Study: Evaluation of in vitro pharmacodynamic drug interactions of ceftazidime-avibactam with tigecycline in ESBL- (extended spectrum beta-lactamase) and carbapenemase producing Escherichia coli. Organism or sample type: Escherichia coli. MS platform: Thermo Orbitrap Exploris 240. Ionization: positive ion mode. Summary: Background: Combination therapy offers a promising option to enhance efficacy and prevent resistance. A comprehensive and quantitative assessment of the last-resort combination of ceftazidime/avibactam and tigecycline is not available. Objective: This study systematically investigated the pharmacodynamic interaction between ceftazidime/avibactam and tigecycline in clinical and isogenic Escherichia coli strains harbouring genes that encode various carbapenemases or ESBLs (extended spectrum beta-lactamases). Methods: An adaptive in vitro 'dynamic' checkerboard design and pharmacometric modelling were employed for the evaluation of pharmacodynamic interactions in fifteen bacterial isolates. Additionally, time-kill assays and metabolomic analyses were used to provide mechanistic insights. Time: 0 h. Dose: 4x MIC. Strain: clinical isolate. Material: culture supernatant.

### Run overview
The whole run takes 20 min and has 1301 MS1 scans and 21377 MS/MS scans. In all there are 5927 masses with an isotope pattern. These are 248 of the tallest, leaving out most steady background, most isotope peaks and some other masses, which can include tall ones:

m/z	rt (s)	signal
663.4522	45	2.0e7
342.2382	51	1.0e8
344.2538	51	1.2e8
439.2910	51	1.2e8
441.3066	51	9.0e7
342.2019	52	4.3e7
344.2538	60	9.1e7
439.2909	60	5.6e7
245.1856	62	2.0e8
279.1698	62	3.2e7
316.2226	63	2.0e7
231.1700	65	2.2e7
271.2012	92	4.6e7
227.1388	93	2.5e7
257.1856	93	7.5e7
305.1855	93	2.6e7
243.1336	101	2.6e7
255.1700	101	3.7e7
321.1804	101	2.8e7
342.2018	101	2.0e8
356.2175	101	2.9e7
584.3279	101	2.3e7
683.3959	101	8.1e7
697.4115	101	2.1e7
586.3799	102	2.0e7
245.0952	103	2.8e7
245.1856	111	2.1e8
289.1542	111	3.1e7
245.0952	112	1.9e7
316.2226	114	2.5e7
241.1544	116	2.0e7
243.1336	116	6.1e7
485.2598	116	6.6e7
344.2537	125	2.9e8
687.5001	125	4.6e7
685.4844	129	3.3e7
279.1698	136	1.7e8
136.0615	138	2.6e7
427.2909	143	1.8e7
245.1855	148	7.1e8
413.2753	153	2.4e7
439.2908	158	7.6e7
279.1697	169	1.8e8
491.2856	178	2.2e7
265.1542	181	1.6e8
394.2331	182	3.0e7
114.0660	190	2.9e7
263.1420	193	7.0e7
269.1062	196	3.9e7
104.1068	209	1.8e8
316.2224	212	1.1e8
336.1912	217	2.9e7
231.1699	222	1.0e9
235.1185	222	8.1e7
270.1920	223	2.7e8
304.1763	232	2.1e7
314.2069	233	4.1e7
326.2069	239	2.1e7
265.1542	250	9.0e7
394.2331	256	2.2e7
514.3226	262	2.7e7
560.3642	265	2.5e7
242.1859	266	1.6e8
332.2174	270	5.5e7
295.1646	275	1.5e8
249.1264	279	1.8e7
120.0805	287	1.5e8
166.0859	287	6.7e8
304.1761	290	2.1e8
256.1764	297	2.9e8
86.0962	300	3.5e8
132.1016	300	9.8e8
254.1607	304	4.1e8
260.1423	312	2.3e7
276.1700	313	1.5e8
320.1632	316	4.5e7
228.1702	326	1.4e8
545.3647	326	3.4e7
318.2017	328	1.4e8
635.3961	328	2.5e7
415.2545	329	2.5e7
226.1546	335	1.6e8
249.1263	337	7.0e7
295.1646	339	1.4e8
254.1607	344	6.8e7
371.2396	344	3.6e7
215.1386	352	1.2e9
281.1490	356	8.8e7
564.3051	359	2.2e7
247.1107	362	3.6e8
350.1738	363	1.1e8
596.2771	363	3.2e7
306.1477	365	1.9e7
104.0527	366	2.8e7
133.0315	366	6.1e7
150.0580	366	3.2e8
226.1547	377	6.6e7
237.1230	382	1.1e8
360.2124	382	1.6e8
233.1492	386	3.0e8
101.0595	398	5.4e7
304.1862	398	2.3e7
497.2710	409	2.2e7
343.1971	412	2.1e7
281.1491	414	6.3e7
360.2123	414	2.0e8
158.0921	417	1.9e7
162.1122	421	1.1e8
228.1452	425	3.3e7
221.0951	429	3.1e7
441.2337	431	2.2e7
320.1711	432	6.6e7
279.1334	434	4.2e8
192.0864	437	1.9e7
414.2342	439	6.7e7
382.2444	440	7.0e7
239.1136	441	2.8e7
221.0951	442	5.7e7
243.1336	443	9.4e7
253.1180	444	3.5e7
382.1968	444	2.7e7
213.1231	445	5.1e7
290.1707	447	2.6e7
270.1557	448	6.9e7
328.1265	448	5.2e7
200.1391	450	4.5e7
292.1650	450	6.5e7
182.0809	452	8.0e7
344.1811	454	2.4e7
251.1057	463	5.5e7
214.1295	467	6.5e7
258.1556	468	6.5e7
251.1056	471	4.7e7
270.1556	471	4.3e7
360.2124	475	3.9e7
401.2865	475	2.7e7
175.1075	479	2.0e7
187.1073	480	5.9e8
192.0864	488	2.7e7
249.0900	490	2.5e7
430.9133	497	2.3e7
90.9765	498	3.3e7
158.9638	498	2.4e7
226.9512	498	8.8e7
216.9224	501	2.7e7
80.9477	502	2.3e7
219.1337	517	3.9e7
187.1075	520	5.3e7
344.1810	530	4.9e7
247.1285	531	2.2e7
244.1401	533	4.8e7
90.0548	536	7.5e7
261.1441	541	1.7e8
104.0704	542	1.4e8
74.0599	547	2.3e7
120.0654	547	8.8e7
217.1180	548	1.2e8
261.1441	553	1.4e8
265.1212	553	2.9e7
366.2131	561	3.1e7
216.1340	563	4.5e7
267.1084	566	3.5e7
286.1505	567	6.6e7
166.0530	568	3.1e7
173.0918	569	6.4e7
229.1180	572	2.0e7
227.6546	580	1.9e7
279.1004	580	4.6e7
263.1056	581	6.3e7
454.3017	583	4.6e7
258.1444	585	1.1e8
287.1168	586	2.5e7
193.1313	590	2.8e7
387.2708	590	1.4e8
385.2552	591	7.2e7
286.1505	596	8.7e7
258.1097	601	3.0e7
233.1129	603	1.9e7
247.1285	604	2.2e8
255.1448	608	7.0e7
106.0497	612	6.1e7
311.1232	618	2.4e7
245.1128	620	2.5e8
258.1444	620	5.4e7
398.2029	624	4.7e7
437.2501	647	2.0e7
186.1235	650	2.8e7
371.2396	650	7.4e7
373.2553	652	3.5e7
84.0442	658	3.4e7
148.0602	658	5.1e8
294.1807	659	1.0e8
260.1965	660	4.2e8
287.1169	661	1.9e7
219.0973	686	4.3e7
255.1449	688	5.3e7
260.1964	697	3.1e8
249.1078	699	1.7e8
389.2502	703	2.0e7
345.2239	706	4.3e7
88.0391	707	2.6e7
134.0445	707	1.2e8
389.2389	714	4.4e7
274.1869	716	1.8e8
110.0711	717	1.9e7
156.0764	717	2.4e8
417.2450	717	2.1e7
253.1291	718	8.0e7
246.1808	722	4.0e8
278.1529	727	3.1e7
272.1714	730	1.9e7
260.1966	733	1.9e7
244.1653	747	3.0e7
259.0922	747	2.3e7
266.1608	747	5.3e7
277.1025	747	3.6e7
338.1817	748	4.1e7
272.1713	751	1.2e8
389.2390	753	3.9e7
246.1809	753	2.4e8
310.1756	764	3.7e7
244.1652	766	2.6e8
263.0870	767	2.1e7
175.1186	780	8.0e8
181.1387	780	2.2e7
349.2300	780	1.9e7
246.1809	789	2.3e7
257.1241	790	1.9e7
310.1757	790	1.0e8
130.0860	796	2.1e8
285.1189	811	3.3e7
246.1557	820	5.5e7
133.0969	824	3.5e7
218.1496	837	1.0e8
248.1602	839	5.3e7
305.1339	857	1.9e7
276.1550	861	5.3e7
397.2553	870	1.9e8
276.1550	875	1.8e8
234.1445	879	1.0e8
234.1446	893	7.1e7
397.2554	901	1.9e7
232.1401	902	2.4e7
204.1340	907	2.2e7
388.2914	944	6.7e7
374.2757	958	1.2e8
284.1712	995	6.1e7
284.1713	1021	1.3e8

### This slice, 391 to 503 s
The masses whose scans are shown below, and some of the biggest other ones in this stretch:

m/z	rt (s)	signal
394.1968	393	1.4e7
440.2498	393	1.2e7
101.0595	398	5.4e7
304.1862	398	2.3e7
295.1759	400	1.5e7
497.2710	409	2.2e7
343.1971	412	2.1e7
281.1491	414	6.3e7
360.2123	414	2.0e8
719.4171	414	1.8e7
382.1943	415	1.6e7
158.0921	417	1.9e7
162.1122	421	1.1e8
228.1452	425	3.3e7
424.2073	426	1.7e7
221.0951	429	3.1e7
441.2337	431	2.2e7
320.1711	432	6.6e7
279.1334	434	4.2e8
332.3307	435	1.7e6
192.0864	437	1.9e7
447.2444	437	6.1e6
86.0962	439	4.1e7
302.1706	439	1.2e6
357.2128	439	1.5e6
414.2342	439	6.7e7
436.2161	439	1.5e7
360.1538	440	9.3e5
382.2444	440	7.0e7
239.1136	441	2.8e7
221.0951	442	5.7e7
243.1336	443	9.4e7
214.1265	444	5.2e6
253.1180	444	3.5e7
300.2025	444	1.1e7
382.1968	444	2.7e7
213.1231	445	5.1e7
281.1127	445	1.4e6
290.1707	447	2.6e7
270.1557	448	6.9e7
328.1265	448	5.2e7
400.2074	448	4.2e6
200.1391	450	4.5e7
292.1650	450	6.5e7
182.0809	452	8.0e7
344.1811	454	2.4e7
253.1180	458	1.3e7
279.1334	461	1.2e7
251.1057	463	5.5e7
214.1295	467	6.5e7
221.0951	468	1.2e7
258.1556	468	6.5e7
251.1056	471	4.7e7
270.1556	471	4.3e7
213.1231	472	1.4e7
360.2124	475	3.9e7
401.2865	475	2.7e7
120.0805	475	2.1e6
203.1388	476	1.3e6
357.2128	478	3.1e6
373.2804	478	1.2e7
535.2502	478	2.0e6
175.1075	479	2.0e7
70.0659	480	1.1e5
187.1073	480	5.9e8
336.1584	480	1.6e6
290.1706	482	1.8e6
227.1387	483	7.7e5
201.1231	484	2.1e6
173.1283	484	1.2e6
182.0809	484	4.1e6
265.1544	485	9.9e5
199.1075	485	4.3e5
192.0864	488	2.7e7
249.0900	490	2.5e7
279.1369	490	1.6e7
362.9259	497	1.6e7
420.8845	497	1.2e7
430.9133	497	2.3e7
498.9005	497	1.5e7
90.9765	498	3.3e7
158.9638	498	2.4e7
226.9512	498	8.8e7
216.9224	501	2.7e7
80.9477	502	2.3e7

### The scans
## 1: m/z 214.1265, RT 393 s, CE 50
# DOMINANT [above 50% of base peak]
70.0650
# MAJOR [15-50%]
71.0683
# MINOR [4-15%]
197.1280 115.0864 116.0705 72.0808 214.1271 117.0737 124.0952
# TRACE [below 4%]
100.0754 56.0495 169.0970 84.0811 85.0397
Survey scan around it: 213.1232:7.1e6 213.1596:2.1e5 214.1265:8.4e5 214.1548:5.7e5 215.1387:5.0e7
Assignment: [M+H]+ of C10H16N2O3; a weak lead is Pro-Pro, O=C(O)C1CCCN1C(=O)C1CCCN1 or something close to it. Class: Carboxylic acids and derivatives. The selected precursor is its M+1 isotope peak.

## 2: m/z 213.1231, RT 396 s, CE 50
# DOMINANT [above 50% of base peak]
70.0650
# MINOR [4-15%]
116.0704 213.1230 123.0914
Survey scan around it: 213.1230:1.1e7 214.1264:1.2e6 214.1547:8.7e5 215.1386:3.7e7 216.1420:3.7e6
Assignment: [M+H]+ of C10H16N2O3; a weak lead is Pro-Pro, O=C(O)C1CCCN1C(=O)C1CCCN1 or something close to it. Class: Carboxylic acids and derivatives.
Fragment ions: 213.1230: precursor; 123.0914: C7H11N2+ (loss of C3H6O3); 116.0704: C5H10NO2+ (loss of C5H7NO); 70.0650: C4H8N+

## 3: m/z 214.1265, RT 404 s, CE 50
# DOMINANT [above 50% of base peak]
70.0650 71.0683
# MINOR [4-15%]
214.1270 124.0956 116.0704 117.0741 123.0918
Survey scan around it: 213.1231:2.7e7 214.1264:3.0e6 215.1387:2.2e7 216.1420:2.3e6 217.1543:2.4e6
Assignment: [M+H]+ of C10H16N2O3; a weak lead is Pro-Pro, O=C(O)C1CCCN1C(=O)C1CCCN1 or something close to it. Class: Carboxylic acids and derivatives. The selected precursor is its M+1 isotope peak.

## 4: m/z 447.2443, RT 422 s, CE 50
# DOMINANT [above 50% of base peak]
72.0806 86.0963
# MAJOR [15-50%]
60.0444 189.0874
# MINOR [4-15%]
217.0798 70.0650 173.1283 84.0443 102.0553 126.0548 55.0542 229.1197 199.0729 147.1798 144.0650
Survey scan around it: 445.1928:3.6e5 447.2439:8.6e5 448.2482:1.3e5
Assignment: Likely formula C19H34N4O8 ([M+H]+, ion C19H35N4O8+).
Fragment ions: 189.0874: C7H13N2O4+; 173.1283: C8H17N2O2+; 144.0650: C6H10NO3+; 126.0548: C6H8NO2+; 102.0553: C4H8NO2+; 86.0963: C5H12N+; 84.0443: C4H6NO+; 72.0806: C4H10N+; 70.0650: C4H8N+; 60.0444: C2H6NO+; 55.0542: C4H7+

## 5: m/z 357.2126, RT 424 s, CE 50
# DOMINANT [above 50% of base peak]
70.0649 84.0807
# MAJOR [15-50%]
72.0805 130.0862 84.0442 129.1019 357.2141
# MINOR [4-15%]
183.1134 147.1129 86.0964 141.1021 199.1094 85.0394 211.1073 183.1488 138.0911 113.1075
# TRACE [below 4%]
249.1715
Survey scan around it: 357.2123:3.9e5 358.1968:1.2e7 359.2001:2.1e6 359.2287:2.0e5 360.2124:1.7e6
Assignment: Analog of PyroGlu-Pro-Lys (NCCCCC(NC(=O)C1CCCN1C(=O)C1CCC(=O)N1)C(=O)O); mass difference +2.0157, +H2. 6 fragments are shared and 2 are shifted. Likely C16H28N4O5, observed as [M+H]+. Likely change: two more hydrogens (a reduced form). The scaffold is a hypothesis.
Fragment ions: 357.2141: precursor; 211.1073: C10H15N2O3+; 183.1134: C9H15N2O2+; 147.1129: C6H15N2O2+; 130.0862: C6H12NO2+; 129.1019: C6H13N2O+; 86.0964: C5H12N+; 84.0807: C5H10N+; 84.0442: C4H6NO+; 72.0805: C4H10N+; 70.0649: C4H8N+

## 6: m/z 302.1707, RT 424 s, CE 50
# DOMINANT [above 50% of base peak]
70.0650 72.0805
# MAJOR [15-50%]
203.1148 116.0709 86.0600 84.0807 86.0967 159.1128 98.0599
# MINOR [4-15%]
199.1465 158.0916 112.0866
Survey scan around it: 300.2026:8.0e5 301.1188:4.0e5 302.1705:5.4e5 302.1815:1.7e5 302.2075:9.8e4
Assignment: Likely formula C13H23N3O5 ([M+H]+, ion C13H24N3O5+).
Fragment ions: 159.1128: C7H15N2O2+; 158.0916: C6H12N3O2+; 116.0709: C5H10NO2+; 112.0866: C5H10N3+; 98.0599: C5H8NO+; 86.0967: C5H12N+; 86.0600: C4H8NO+; 84.0807: C5H10N+; 72.0805: C4H10N+; 70.0650: C4H8N+

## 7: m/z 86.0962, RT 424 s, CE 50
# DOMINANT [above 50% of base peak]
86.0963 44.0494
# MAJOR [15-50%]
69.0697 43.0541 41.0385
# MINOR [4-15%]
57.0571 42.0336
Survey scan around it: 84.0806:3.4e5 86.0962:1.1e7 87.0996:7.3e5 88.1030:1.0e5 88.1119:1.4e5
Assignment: Composition C5H12N+; not identified further. Possibly formed in the source.
Fragment ions: 86.0963: precursor; 69.0697: C5H9+ (loss of NH3); 44.0494: C2H6N+ (loss of C3H6); 43.0541: C3H7+ (loss of C2H5N); 42.0336: C2H4N+ (loss of C3H8); 41.0385: C3H5+ (loss of C2H7N)

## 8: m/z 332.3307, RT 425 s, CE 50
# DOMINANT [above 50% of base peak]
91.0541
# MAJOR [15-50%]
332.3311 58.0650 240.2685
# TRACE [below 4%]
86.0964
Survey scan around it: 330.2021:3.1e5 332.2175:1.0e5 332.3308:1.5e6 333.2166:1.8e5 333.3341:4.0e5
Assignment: Composition C23H42N+; not identified further. Class: Benzene and substituted derivatives.
Fragment ions: 332.3311: precursor; 240.2685: C16H34N+ (loss of C7H8); 91.0541: C7H7+; 58.0650: C3H8N+

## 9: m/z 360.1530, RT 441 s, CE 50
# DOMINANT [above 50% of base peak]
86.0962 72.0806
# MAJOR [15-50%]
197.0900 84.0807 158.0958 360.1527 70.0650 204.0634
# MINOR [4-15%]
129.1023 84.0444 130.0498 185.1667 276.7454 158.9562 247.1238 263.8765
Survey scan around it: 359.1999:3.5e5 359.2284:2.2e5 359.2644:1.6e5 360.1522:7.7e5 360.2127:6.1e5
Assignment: Tentative composition C16H23N3NaO5+. Another ion of the same compound would help confirm this.
Fragment ions: 360.1527: precursor; 204.0634: C9H11NNaO3+; 197.0900: C7H14N2NaO3+; 158.0958: C11H12N+; 130.0498: C5H8NO3+; 129.1023: C6H13N2O+; 86.0962: C5H12N+; 84.0807: C5H10N+; 84.0444: C4H6NO+; 72.0806: C4H10N+; 70.0650: C4H8N+

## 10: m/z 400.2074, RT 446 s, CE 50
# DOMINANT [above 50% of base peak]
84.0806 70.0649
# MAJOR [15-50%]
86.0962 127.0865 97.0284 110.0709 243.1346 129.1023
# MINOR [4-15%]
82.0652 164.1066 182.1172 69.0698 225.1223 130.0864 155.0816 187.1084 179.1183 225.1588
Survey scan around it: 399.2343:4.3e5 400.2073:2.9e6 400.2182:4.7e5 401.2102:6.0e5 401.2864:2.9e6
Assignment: Tentative composition C18H30N3O7+. Another ion of the same compound would help confirm this.
Fragment ions: 243.1346: C11H19N2O4+; 225.1588: C12H21N2O2+; 225.1223: C11H17N2O3+; 187.1084: C8H15N2O3+; 182.1172: C10H16NO2+; 179.1183: C10H15N2O+; 164.1066: C10H14NO+; 155.0816: C7H11N2O2+; 130.0864: C6H12NO2+; 129.1023: C6H13N2O+; 127.0865: C6H11N2O+; 110.0709: C5H8N3+; 97.0284: C5H5O2+; 86.0962: C5H12N+; 84.0806: C5H10N+; 82.0652: C5H8N+; 70.0649: C4H8N+; 69.0698: C5H9+

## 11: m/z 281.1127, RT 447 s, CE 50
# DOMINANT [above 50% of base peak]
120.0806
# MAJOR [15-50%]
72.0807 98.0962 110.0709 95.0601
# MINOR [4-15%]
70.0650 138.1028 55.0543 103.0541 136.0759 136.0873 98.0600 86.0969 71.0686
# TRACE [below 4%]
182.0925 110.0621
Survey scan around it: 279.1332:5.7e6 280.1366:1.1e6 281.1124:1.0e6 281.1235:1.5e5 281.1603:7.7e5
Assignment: [M+H]+ of C13H16N2O5; probably H-phe-asp-oh, NC(Cc1ccccc1)C(=O)NC(CC(=O)O)C(=O)O or a near isomer. Class: Carboxylic acids and derivatives. The spectrum may be mixed.
Fragment ions: 136.0759: C8H10NO+; 120.0806: C8H10N+; 103.0541: C8H7+; 98.0962: C6H12N+; 98.0600: C5H8NO+; 95.0601: C5H7N2+; 86.0969: C5H12N+; 72.0807: C4H10N+; 70.0650: C4H8N+; 55.0543: C4H7+

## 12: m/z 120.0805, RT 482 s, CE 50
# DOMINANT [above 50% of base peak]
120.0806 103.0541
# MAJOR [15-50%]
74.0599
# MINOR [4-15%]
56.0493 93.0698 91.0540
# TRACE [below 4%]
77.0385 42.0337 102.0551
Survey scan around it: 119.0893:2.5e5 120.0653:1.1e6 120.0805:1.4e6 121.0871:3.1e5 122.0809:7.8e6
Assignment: Composition C8H10N+; not identified further. Possibly formed in the source.
Fragment ions: 120.0806: precursor; 103.0541: C8H7+ (loss of NH3); 93.0698: C7H9+ (loss of HCN); 91.0540: C7H7+ (loss of CH3N); 77.0385: C6H5+ (loss of C2H5N); 56.0493: C3H6N+ (loss of C5H4); 42.0337: C2H4N+ (loss of C6H6)

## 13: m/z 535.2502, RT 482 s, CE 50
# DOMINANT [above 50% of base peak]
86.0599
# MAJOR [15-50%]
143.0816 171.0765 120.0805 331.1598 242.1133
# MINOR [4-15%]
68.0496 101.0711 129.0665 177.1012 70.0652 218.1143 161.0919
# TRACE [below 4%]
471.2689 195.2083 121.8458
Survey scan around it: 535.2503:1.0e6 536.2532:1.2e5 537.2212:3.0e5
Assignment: Likely formula C24H34N6O8 ([M+H]+, ion C24H35N6O8+). Class: Carboxylic acids and derivatives.
Fragment ions: 331.1598: C13H23N4O6+; 242.1133: C10H16N3O4+; 177.1012: C10H13N2O+; 171.0765: C7H11N2O3+; 161.0919: C6H13N2O3+; 143.0816: C6H11N2O2+; 129.0665: C5H9N2O2+; 120.0805: C8H10N+; 101.0711: C4H9N2O+; 86.0599: C4H8NO+; 70.0652: C4H8N+; 68.0496: C4H6N+
Ranked candidates for C24H34N6O8 [M+H]+: CC(NC(=O)C(C)NC(=O)CNC(=O)C1CC(O)CN1C(=O)C(Cc1ccccc1)NC(=O)CN)C(=O)O (in silico) (19%); other (81%)

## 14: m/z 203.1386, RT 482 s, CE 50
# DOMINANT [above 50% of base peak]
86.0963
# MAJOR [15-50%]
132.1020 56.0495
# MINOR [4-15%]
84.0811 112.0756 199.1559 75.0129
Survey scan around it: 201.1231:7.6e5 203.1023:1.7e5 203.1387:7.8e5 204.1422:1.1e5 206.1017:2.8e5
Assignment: Likely formula C9H18N2O3 ([M+H]+, ion C9H19N2O3+). Class: Carboxylic acids and derivatives.
Fragment ions: 132.1020: C6H14NO2+ (loss of C3H5NO); 112.0756: C6H10NO+ (loss of C3H9NO2); 86.0963: C5H12N+; 84.0811: C5H10N+; 56.0495: C3H6N+
Ranked candidates for C9H18N2O3 [M+H]+: Ala-Leu, CC(C)CC(NC(=O)C(C)N)C(=O)O (26%); Ala-Ile, CCC(C)C(NC(=O)C(C)N)C(=O)O (10%); other (64%)

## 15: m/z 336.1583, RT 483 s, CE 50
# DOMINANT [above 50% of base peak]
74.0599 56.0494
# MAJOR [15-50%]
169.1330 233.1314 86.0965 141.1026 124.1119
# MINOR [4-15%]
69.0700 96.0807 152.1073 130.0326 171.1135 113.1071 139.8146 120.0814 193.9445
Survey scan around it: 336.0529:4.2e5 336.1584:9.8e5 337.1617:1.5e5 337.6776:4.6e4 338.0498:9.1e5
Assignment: Likely formula C13H25N3O5S ([M+H]+, ion C13H26N3O5S+). Class: Polypeptides.
Fragment ions: 233.1314: C10H21N2O2S+; 171.1135: C8H15N2O2+; 169.1330: C9H17N2O+; 152.1073: C9H14NO+; 141.1026: C7H13N2O+; 130.0326: C5H8NOS+; 124.1119: C8H14N+; 120.0814: C8H10N+; 113.1071: C6H13N2+; 96.0807: C6H10N+; 86.0965: C5H12N+; 74.0599: C3H8NO+; 69.0700: C5H9+; 56.0494: C3H6N+

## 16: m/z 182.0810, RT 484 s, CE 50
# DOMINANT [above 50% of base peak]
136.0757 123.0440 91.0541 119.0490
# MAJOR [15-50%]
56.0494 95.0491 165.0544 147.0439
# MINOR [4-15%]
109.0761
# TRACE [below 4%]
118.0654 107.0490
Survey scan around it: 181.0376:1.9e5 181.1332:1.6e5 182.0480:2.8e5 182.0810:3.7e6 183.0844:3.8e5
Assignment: Putatively Tyrosine (C9H11NO3, [M+H]+): NC(Cc1ccc(O)cc1)C(=O)O. Belongs to Organic acids and derivatives > Carboxylic acids and derivatives.
Fragment ions: 165.0544: C9H9O3+ (loss of NH3); 147.0439: C9H7O2+ (loss of H2O + NH3); 136.0757: C8H10NO+ (loss of CH2O2); 123.0440: C7H7O2+ (loss of C2H5NO); 119.0490: C8H7O+ (loss of CH5NO2); 118.0654: C8H8N+ (loss of CH2O2 + H2O); 107.0490: C7H7O+ (loss of C2H5NO2); 95.0491: C6H7O+ (loss of C3H5NO2); 91.0541: C7H7+ (loss of C2H5NO3)

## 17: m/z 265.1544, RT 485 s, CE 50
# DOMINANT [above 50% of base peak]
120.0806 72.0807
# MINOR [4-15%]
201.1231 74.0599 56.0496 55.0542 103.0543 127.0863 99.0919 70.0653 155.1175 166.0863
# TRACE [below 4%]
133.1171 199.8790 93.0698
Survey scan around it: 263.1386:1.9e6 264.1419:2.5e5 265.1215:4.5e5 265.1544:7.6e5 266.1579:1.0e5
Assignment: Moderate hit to Valylphenylalanine, CC(C)C(N)C(=O)NC(Cc1ccccc1)C(=O)O; C14H20N2O3 as [M+H]+. The formula is firmer than the structure. Belongs to Organic acids and derivatives / Carboxylic acids and derivatives.
Fragment ions: 166.0863: C9H12NO2+ (loss of C5H9NO); 120.0806: C8H10N+; 103.0543: C8H7+; 93.0698: C7H9+; 72.0807: C4H10N+

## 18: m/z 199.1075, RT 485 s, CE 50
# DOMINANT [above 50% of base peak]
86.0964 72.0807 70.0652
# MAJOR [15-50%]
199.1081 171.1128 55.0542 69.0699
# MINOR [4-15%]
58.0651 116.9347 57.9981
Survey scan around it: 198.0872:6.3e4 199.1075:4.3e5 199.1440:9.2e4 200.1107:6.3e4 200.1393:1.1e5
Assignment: Likely formula C9H14N2O3 ([M+H]+, ion C9H15N2O3+). Class: Carboxylic acids and derivatives.
Fragment ions: 199.1081: precursor; 171.1128: C8H15N2O2+ (loss of CO); 86.0964: C5H12N+; 72.0807: C4H10N+; 70.0652: C4H8N+; 69.0699: C5H9+; 58.0651: C3H8N+; 55.0542: C4H7+

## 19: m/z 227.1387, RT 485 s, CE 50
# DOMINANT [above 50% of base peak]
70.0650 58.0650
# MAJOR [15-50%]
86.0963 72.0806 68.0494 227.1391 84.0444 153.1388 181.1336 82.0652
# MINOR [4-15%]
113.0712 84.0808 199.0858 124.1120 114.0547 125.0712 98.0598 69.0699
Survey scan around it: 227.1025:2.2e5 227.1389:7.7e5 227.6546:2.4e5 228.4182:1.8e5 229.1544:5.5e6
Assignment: Likely formula C11H18N2O3 ([M+H]+, ion C11H19N2O3+). Class: Carboxylic acids and derivatives.
Fragment ions: 227.1391: precursor; 181.1336: C10H17N2O+ (loss of CH2O2); 153.1388: C9H17N2+ (loss of C2H2O3); 125.0712: C6H9N2O+; 124.1120: C8H14N+; 114.0547: C5H8NO2+; 113.0712: C5H9N2O+; 98.0598: C5H8NO+; 86.0963: C5H12N+; 84.0808: C5H10N+; 84.0444: C4H6NO+; 82.0652: C5H8N+; 72.0806: C4H10N+; 70.0650: C4H8N+; 69.0699: C5H9+; 68.0494: C4H6N+; 58.0650: C3H8N+
Ranked candidates for C11H18N2O3 [M+H]+: cyclo(L-Leu-L-4-Hyp), CC(C)CC1NC(=O)C2CC(O)CN2C1=O (12%); CC(C)CC1NC(=O)C2C(O)CCN2C1=O (10%); CCC(C)C1NC(=O)C2C(O)CCN2C1=O (7%); CCC(C)C1NC(=O)C2CCC(O)N2C1=O (4%); Staphyloamide A, CCC(C)C1NC(=O)C2(O)CCCN2C1=O (4%); other (63%)

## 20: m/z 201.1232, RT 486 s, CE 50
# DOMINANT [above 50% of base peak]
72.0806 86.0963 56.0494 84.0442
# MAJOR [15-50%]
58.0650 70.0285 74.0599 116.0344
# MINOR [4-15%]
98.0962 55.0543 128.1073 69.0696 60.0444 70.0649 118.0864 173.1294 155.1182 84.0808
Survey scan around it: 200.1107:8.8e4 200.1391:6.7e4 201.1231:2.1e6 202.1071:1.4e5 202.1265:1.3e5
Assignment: Composition C9H17N2O3+; not identified further.
Fragment ions: 155.1182: C8H15N2O+ (loss of CH2O2); 128.1073: C7H14NO+ (loss of C2H3NO2); 118.0864: C5H12NO2+ (loss of C4H5NO); 116.0344: C4H6NO3+ (loss of C5H11N); 98.0962: C6H12N+; 86.0963: C5H12N+; 84.0808: C5H10N+; 84.0442: C4H6NO+; 74.0599: C3H8NO+; 72.0806: C4H10N+; 70.0649: C4H8N+; 70.0285: C3H4NO+; 69.0696: C5H9+; 60.0444: C2H6NO+; 58.0650: C3H8N+; 56.0494: C3H6N+; 55.0543: C4H7+

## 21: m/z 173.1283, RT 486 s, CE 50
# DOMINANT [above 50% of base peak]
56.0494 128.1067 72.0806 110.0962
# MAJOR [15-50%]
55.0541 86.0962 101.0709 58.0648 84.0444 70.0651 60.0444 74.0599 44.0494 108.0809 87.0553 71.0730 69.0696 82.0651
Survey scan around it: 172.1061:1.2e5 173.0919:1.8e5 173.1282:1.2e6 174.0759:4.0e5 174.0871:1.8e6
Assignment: Composition C8H17N2O2+; not identified further.
Fragment ions: 128.1067: C7H14NO+ (loss of CH3NO); 110.0962: C7H12N+ (loss of CH5NO2); 108.0809: C7H10N+; 101.0709: C4H9N2O+ (loss of C4H8O); 87.0553: C3H7N2O+ (loss of C5H10O); 86.0962: C5H12N+ (loss of C3H5NO2); 84.0444: C4H6NO+ (loss of C4H11NO); 82.0651: C5H8N+ (loss of C3H9NO2); 74.0599: C3H8NO+ (loss of C5H9NO); 72.0806: C4H10N+; 70.0651: C4H8N+; 69.0696: C5H9+; 60.0444: C2H6NO+; 58.0648: C3H8N+; 56.0494: C3H6N+; 55.0541: C4H7+; 44.0494: C2H6N+

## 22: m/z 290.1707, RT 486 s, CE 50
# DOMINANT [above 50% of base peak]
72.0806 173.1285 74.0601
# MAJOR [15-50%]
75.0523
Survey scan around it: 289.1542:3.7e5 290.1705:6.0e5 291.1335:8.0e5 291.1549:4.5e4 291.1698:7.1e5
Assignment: Composition C12H24N3O5+; not identified further.
Fragment ions: 173.1285: C8H17N2O2+; 74.0601: C3H8NO+; 72.0806: C4H10N+
Ranked candidates for C12H23N3O5 [M+H]+: Thr-Val-Ala, CC(NC(=O)C(NC(=O)C(N)C(C)O)C(C)C)C(=O)O (11%); other (89%)

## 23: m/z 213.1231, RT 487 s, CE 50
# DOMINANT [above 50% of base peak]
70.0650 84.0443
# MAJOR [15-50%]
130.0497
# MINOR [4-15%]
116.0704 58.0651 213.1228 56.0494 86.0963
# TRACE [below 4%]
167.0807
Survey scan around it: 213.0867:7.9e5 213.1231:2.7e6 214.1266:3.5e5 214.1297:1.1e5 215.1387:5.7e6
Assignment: Composition C10H17N2O3+; not identified further. Class: Carboxylic acids and derivatives.
Fragment ions: 213.1228: precursor; 130.0497: C5H8NO3+ (loss of C5H9N); 116.0704: C5H10NO2+ (loss of C5H7NO); 86.0963: C5H12N+; 84.0443: C4H6NO+; 70.0650: C4H8N+; 58.0651: C3H8N+; 56.0494: C3H6N+

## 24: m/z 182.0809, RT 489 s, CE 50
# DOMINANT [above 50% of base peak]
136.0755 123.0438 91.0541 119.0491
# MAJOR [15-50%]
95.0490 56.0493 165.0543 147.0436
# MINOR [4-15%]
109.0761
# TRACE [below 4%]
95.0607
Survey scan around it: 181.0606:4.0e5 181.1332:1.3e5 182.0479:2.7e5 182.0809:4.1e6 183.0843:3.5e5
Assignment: Level 2: Tyrosine | C9H11NO3 | [M+H]+ | NC(Cc1ccc(O)cc1)C(=O)O. Compound class: Organic acids and derivatives / Carboxylic acids and derivatives.
Fragment ions: 165.0543: C9H9O3+ (loss of NH3); 147.0436: C9H7O2+ (loss of H2O + NH3); 136.0755: C8H10NO+ (loss of CH2O2); 123.0438: C7H7O2+ (loss of C2H5NO); 119.0491: C8H7O+ (loss of CH5NO2); 95.0490: C6H7O+ (loss of C3H5NO2); 91.0541: C7H7+ (loss of C2H5NO3)

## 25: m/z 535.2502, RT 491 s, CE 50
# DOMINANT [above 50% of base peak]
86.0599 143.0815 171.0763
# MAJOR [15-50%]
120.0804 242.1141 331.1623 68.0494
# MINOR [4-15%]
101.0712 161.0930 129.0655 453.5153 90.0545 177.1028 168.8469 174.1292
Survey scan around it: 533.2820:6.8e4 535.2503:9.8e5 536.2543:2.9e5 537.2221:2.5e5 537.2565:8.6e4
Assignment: Likely formula C24H34N6O8 ([M+H]+, ion C24H35N6O8+). Class: Carboxylic acids and derivatives.
Fragment ions: 331.1623: C15H25NO7+•; 242.1141: C10H16N3O4+; 177.1028: C10H13N2O+; 171.0763: C7H11N2O3+; 143.0815: C6H11N2O2+; 129.0655: C5H9N2O2+; 120.0804: C8H10N+; 101.0712: C4H9N2O+; 90.0545: C3H8NO2+; 86.0599: C4H8NO+; 68.0494: C4H6N+
Ranked candidates for C24H34N6O8 [M+H]+: CC(NC(=O)C(C)NC(=O)CNC(=O)C1CC(O)CN1C(=O)C(Cc1ccccc1)NC(=O)CN)C(=O)O (in silico) (19%); other (81%)

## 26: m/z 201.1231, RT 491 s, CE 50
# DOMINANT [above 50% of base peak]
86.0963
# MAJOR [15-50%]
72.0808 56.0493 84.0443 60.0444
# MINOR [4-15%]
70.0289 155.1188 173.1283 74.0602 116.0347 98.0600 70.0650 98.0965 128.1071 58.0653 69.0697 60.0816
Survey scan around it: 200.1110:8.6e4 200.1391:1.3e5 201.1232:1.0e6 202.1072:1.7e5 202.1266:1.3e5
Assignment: Composition C9H17N2O3+; not identified further.
Fragment ions: 173.1283: C8H17N2O2+ (loss of CO); 128.1071: C7H14NO+ (loss of C2H3NO2); 116.0347: C4H6NO3+ (loss of C5H11N); 98.0965: C6H12N+; 98.0600: C5H8NO+; 86.0963: C5H12N+; 84.0443: C4H6NO+; 74.0602: C3H8NO+; 72.0808: C4H10N+; 70.0650: C4H8N+; 70.0289: C3H4NO+; 69.0697: C5H9+; 60.0816: C3H10N+; 60.0444: C2H6NO+; 58.0653: C3H8N+; 56.0493: C3H6N+

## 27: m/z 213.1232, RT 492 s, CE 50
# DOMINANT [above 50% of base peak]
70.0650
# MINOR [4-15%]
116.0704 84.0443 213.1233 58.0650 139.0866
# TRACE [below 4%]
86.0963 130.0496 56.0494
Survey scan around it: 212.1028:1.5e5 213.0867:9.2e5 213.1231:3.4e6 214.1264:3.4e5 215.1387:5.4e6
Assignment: Composition C10H17N2O3+; not identified further. Class: Carboxylic acids and derivatives.
Fragment ions: 213.1233: precursor; 139.0866: C7H11N2O+ (loss of C3H6O2); 116.0704: C5H10NO2+ (loss of C5H7NO); 84.0443: C4H6NO+; 70.0650: C4H8N+; 58.0650: C3H8N+

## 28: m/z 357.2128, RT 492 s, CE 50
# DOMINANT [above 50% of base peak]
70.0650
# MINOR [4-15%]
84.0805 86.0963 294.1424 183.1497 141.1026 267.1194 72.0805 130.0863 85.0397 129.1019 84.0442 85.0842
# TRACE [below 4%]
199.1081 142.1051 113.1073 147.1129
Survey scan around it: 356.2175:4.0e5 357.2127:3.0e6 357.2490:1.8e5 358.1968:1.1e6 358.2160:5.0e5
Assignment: Likely formula C16H28N4O5 ([M+H]+, ion C16H29N4O5+).
Fragment ions: 183.1497: C10H19N2O+; 141.1026: C7H13N2O+; 130.0863: C6H12NO2+; 129.1019: C6H13N2O+; 86.0963: C5H12N+; 85.0397: C3H5N2O+; 84.0805: C5H10N+; 84.0442: C4H6NO+; 72.0805: C4H10N+; 70.0650: C4H8N+

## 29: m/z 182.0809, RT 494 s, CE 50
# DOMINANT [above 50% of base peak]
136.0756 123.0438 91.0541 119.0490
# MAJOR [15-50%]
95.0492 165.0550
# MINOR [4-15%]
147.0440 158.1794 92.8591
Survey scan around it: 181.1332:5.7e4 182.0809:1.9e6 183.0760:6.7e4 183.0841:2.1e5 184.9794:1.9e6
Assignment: C9H11NO3, seen as [M+H]+. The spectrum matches Tyrosine, NC(Cc1ccc(O)cc1)C(=O)O (MSI level 2). (Organic acids and derivatives > Carboxylic acids and derivatives).
Fragment ions: 165.0550: C9H9O3+ (loss of NH3); 147.0440: C9H7O2+ (loss of H2O + NH3); 136.0756: C8H10NO+ (loss of CH2O2); 123.0438: C7H7O2+ (loss of C2H5NO); 119.0490: C8H7O+ (loss of CH5NO2); 95.0492: C6H7O+ (loss of C3H5NO2); 91.0541: C7H7+ (loss of C2H5NO3)

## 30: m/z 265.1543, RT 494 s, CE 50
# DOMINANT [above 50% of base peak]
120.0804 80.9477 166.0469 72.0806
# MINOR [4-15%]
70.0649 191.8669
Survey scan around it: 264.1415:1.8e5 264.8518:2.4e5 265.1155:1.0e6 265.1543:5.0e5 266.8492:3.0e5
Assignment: Likely formula C14H20N2O3 ([M+H]+, ion C14H21N2O3+). Class: Carboxylic acids and derivatives.
Fragment ions: 120.0804: C8H10N+; 72.0806: C4H10N+; 70.0649: C4H8N+

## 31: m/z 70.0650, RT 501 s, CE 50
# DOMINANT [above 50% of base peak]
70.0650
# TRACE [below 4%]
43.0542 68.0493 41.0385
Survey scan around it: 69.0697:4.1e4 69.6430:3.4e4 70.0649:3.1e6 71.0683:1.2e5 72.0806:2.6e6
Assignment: Composition C4H8N+; not identified further. Possibly formed in the source.
Fragment ions: 70.0650: precursor; 43.0542: C3H7+ (loss of HCN); 41.0385: C3H5+ (loss of CH3N)

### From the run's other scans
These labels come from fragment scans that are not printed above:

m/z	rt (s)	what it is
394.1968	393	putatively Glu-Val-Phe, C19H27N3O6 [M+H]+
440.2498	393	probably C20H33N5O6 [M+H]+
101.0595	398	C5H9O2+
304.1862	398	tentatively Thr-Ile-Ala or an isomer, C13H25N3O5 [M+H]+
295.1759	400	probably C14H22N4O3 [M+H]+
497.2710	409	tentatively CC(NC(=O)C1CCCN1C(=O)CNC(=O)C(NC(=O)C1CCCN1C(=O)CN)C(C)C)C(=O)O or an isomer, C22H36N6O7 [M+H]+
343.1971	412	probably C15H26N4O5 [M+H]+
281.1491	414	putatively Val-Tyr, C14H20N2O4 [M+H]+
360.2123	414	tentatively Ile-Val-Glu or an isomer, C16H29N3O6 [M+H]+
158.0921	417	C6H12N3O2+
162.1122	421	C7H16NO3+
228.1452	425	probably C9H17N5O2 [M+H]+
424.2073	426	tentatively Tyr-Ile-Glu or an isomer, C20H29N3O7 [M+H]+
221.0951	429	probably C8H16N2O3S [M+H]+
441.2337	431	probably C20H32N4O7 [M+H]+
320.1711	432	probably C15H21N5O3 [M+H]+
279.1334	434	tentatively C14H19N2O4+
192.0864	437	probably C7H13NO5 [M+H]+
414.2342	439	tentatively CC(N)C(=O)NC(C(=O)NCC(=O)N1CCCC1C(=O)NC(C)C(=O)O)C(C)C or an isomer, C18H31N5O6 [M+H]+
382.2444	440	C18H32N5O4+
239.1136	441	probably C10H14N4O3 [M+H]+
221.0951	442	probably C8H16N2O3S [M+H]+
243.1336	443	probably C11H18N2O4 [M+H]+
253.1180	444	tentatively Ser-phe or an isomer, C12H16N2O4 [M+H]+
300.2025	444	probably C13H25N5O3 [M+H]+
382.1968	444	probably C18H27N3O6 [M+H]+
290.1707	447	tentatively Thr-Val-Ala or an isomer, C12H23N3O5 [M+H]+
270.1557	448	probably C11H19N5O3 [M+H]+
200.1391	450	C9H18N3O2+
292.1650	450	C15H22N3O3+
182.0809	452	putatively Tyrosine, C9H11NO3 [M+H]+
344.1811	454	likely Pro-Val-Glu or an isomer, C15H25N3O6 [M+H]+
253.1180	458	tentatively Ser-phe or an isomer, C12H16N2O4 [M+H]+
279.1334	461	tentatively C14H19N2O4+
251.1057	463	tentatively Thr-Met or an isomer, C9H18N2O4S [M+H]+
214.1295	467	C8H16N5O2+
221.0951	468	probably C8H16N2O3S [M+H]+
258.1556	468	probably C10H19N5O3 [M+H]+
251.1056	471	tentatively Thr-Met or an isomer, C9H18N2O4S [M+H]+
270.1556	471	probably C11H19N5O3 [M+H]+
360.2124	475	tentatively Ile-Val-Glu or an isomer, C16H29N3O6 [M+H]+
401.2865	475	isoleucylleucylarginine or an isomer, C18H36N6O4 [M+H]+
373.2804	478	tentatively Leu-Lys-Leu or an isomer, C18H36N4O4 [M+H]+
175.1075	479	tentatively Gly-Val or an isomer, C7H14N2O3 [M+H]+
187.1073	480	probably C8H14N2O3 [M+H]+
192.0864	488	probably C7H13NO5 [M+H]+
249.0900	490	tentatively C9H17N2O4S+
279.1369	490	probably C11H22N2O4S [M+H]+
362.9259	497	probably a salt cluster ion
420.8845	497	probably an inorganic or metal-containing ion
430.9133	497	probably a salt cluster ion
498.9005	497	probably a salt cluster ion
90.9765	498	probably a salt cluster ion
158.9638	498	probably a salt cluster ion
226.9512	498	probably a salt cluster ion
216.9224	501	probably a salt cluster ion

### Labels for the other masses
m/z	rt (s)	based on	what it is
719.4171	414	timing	probably [2M+H]+ of the molecule that gives 360.2123 (tentatively Ile-Val-Glu or an isomer)
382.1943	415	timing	probably [M+Na]+ of the molecule that gives 360.2123 (tentatively Ile-Val-Glu or an isomer)
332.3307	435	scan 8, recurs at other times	C23H42N+ (perhaps background, or a peak's tail)
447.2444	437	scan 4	probably C19H34N4O8 [M+H]+
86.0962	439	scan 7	C5H12N+
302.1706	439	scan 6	probably C13H23N3O5 [M+H]+
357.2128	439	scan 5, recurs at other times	probably C16H28N4O5 [M+H]+ (perhaps background, or a peak's tail)
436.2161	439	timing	probably [M+Na]+ of the molecule that gives 414.2342 (C18H31N5O6)
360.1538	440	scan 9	tentatively C16H23N3NaO5+
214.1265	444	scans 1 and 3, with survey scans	probably an isotope peak of 213.1231
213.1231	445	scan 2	tentatively Pro-Pro or an isomer, C10H16N2O3 [M+H]+
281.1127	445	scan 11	likely H-phe-asp-oh or an isomer, C13H16N2O5 [M+H]+ (the spectrum may be mixed)
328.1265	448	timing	probably [M+K]+ of the molecule that gives 290.1707 (tentatively Thr-Val-Ala or an isomer)
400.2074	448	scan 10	tentatively C18H30N3O7+
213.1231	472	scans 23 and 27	C10H17N2O3+
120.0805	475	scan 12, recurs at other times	C8H10N+ (perhaps background, or a peak's tail)
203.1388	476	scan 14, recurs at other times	probably C9H18N2O3 [M+H]+ (perhaps background, or a peak's tail)
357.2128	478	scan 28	probably C16H28N4O5 [M+H]+
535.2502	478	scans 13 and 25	probably C24H34N6O8 [M+H]+
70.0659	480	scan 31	C4H8N+
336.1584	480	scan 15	probably C13H25N3O5S [M+H]+
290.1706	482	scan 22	C12H24N3O5+
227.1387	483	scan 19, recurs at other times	probably C11H18N2O3 [M+H]+ (perhaps background, or a peak's tail)
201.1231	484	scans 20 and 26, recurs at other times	C9H17N2O3+ (perhaps background, or a peak's tail)
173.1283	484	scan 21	C8H17N2O2+
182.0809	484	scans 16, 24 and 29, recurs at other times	putatively Tyrosine, C9H11NO3 [M+H]+ (perhaps background, or a peak's tail)
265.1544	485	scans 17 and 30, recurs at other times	tentatively Valylphenylalanine or an isomer, C14H20N2O3 [M+H]+ (perhaps background, or a peak's tail)
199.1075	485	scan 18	probably C9H14N2O3 [M+H]+
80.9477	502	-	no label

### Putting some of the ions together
- At 414 s, 3 masses probably come from one molecule, tentatively Ile-Val-Glu or an isomer (C16H29N3O6): 360.2123 [M+H]+, 382.1943 [M+Na]+ and 719.4171 [2M+H]+.
- At 439 s, 2 masses probably come from one molecule, tentatively CC(N)C(=O)NC(C(=O)NCC(=O)N1CCCC1C(=O)NC(C)C(=O)O)C(C)C or an isomer (C18H31N5O6): 414.2342 [M+H]+ and 436.2161 [M+Na]+.
- At 447 s, 2 masses probably come from one molecule, tentatively Thr-Val-Ala or an isomer (C12H23N3O5): 290.1707 [M+H]+ and 328.1265 [M+K]+.